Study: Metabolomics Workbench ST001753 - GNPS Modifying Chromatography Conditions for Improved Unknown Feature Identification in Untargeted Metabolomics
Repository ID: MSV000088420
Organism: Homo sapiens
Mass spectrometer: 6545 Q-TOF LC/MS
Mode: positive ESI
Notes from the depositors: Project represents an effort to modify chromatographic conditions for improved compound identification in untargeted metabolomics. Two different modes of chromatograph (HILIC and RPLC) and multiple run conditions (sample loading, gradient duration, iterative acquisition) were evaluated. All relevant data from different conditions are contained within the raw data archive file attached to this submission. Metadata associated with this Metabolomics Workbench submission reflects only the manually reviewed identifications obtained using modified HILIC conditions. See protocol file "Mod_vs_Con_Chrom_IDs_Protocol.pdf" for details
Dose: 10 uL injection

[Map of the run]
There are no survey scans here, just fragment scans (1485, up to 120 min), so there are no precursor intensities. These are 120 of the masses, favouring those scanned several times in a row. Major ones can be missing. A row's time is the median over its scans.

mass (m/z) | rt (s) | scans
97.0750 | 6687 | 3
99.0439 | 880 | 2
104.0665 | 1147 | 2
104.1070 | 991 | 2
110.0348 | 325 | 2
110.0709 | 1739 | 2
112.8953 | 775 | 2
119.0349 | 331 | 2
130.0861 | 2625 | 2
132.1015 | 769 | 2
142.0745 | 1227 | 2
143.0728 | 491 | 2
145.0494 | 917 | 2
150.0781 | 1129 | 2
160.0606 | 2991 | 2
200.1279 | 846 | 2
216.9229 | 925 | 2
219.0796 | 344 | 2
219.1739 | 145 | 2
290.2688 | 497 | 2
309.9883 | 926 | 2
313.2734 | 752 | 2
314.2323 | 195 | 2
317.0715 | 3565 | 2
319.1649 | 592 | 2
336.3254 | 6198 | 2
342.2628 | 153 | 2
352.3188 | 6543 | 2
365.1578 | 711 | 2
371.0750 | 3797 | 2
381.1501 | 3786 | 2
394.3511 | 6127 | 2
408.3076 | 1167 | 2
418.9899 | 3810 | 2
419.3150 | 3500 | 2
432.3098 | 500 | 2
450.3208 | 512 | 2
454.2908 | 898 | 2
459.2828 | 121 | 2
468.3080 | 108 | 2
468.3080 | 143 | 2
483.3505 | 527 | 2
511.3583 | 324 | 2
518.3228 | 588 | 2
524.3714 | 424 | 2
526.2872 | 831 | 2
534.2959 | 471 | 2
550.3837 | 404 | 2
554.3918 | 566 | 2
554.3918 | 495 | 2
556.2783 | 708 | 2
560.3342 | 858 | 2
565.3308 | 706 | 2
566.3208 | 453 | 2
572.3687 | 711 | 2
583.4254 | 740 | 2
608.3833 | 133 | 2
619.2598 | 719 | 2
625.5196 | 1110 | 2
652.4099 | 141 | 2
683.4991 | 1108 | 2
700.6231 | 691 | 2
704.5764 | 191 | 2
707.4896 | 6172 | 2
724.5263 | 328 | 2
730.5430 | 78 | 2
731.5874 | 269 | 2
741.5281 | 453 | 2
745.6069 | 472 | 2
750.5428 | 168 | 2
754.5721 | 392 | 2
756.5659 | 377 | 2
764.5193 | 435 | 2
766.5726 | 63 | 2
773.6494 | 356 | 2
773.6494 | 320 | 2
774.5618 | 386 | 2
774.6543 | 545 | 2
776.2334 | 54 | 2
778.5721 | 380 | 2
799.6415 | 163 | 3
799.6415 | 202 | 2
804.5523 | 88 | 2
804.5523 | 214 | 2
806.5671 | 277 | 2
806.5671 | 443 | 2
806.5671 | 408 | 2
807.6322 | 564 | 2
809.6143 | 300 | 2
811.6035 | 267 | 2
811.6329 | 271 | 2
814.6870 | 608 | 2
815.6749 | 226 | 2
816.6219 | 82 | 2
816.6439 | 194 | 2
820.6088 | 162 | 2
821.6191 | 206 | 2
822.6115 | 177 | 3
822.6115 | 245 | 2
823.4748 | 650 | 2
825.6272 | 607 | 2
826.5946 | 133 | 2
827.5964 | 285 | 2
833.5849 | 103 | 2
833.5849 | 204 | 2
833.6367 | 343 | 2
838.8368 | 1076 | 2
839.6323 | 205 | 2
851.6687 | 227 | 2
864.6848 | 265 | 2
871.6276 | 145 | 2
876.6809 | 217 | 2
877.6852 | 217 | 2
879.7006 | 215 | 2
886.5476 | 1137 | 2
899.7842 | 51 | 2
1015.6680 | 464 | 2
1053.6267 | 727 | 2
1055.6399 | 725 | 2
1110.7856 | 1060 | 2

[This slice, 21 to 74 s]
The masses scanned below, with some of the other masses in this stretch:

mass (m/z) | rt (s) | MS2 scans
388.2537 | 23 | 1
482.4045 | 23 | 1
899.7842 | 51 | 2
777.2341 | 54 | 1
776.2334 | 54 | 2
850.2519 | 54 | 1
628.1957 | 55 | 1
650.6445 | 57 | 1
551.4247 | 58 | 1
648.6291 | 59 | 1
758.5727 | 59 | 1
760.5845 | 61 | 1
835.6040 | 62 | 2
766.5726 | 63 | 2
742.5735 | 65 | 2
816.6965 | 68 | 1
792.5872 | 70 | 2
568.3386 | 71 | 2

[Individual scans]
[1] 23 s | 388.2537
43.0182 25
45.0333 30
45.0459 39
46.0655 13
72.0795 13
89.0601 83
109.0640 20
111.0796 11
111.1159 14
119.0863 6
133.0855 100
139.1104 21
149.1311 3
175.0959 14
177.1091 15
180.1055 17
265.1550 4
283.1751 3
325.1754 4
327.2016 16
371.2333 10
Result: [M+NH4]+ of C16H34O9, probably Octaethylene glycol, OCCOCCOCCOCCOCCOCCOCCOCCO. Estimated probability 0.77.
Possible structures for C16H34O9 [M+NH4]+ (probability): Octaethylene glycol, OCCOCCOCCOCCOCCOCCOCCOCCO 77%; something else 23%
Peaks: m/z 327.2016 C14H31O8+ from *OCCOCCOCCOCCOCCOCCOCCO; m/z 175.0959 C8H15O4+; m/z 133.0855 C6H13O3+ from *CCOCCOCCO; m/z 119.0863 C9H11+; m/z 111.1159 C8H15+; m/z 111.0796 C7H11O+; m/z 109.0640 C7H9O+; m/z 89.0601 C4H9O2+ from *CCOCCO; m/z 45.0333 C2H5O+; m/z 43.0182 C2H3O+

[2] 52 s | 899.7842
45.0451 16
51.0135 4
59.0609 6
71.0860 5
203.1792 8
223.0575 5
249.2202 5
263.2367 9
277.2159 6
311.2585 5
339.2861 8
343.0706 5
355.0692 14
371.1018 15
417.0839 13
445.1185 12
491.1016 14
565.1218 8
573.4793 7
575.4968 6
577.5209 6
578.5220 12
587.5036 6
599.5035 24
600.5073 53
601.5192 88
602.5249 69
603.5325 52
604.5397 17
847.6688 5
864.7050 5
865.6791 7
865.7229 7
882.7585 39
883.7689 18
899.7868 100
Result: Losses from the precursor: NH3 to 882.7585. Low-mass fragments fit 71.0860 C5H11+, 59.0609 C2H7N2+.

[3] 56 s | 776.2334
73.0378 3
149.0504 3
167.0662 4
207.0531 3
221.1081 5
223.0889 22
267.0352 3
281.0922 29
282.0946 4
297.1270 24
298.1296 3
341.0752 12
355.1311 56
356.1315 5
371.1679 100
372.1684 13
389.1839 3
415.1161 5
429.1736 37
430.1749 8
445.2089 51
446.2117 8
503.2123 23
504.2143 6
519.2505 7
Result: Likely siloxane background ion. A better scan would help confirm this. Estimated probability 0.93.

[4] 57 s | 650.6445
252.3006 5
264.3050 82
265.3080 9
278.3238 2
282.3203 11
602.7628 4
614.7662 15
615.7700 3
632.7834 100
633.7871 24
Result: Composition C42H84NO3+; not identified further. A better scan would help confirm this. Much of the strong signal is not assigned to this ion.

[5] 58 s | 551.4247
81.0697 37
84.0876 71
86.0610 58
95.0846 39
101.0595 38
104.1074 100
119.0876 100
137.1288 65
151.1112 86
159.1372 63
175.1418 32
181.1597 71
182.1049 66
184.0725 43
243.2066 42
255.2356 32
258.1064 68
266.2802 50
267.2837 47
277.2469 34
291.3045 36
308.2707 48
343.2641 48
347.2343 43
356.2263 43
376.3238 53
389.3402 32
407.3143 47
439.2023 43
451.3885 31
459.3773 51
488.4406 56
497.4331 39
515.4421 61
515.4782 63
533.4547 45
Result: Low-mass fragments fit 104.1074 C5H14NO+, 95.0846 C7H11+, 81.0697 C6H9+. Possible markers: 104.1074 (choline).

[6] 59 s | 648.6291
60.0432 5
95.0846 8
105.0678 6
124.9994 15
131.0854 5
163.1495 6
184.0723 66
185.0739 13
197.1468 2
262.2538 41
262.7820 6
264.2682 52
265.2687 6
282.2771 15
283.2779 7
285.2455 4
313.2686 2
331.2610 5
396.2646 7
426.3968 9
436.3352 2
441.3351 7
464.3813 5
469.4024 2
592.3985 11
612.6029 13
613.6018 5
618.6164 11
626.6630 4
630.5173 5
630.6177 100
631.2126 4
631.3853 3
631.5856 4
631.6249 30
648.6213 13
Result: Fragments are those of a ceramide. Mass fits Cer 42:2;O2, C42H81NO3, as [M+H]+.
Peaks: m/z 648.6213 precursor; m/z 630.6177 C42H80NO2+ (loss of H2O); m/z 618.6164 C41H80NO2+ (loss of CH2O); m/z 331.2610 C22H35O2+; m/z 264.2682 C18H34N+; m/z 262.2538 C18H32N+; m/z 131.0854 C10H11+; m/z 95.0846 C7H11+

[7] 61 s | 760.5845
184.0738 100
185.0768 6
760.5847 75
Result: Ion C42H83NO8P+, likely [M+H]+ of C42H82NO8P; structure open. Estimated probability 0.98. Likely class: Glycerophospholipids.
Peaks: m/z 760.5847 precursor; m/z 184.0738 C5H15NO4P+

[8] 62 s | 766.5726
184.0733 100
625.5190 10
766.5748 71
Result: [M+H]+ of PC O-36:5, C44H80NO7P (rule-based lipid annotation).
Peaks: m/z 766.5748 precursor; m/z 184.0733 C5H15NO4P+

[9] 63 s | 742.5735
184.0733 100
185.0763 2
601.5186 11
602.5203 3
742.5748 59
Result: Level 3: PC O-34:3 | C42H80NO7P | [M+H]+.
Peaks: m/z 742.5748 precursor; m/z 601.5186 C39H69O4+; m/z 184.0733 C5H15NO4P+

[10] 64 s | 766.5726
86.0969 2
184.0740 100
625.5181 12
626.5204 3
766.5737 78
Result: Level 3: PC O-36:5 | C44H80NO7P | [M+H]+.
Peaks: m/z 766.5737 precursor; m/z 184.0740 C5H15NO4P+

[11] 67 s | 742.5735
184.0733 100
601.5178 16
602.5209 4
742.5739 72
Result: Lipid: PC O-34:3 (C42H80NO7P, [M+H]+). Only the total of carbons and double bonds is known.
Peaks: m/z 742.5739 precursor; m/z 601.5178 C39H69O4+; m/z 184.0733 C5H15NO4P+

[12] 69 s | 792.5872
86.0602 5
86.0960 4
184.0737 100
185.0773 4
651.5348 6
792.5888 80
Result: ether phosphatidylcholine; PC O-38:6; C46H82NO7P; [M+H]+.
Peaks: m/z 792.5888 precursor; m/z 184.0737 C5H15NO4P+; m/z 86.0602 C4H8NO+

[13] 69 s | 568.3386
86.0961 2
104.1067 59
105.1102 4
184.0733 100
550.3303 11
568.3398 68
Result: Lipid: LPC 22:6 (C30H50NO7P, [M+H]+). The chain is known only by its carbons and double bonds.
Peaks: m/z 568.3398 precursor; m/z 550.3303 C30H49NO6P+ (loss of H2O); m/z 184.0733 C5H15NO4P+; m/z 104.1067 C5H14NO+

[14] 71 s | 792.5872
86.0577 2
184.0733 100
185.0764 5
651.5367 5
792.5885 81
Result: [M+H]+ of PC O-38:6, C46H82NO7P (rule-based lipid annotation).
Peaks: m/z 792.5885 precursor; m/z 651.5367 C43H71O4+; m/z 184.0733 C5H15NO4P+

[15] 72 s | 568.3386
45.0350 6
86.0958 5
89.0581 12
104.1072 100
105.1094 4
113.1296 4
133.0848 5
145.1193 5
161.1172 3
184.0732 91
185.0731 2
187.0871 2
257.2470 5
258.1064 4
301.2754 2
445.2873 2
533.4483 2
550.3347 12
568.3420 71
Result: lysophosphatidylcholine; LPC 22:6; C30H50NO7P; [M+H]+. The chain is known only by its carbons and double bonds.
Peaks: m/z 568.3420 precursor; m/z 257.2470 C16H33O2+; m/z 184.0732 C5H15NO4P+; m/z 104.1072 C5H14NO+; m/z 86.0958 C5H12N+

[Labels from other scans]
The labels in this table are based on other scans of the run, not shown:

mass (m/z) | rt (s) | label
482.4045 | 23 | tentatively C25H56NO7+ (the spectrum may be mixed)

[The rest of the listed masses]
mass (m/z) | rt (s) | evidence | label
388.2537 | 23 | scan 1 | likely Octaethylene glycol, C16H34O9 [M+NH4]+, usually a lab contaminant
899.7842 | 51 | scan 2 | unlabelled
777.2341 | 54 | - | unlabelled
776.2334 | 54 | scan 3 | probably a siloxane background ion
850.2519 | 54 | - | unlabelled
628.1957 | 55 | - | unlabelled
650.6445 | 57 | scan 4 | probably C42H84NO3+ (the spectrum may be mixed)
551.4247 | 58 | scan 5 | unlabelled
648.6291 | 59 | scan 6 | Cer 42:2;O2, C42H81NO3 [M+H]+
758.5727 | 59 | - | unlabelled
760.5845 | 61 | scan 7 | probably C42H82NO8P [M+H]+
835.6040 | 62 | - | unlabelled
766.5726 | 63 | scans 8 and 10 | PC O-36:5, C44H80NO7P [M+H]+
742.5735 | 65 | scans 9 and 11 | PC O-34:3, C42H80NO7P [M+H]+
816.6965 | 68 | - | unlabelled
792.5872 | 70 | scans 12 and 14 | PC O-38:6, C46H82NO7P [M+H]+
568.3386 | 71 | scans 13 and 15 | LPC 22:6, C30H50NO7P [M+H]+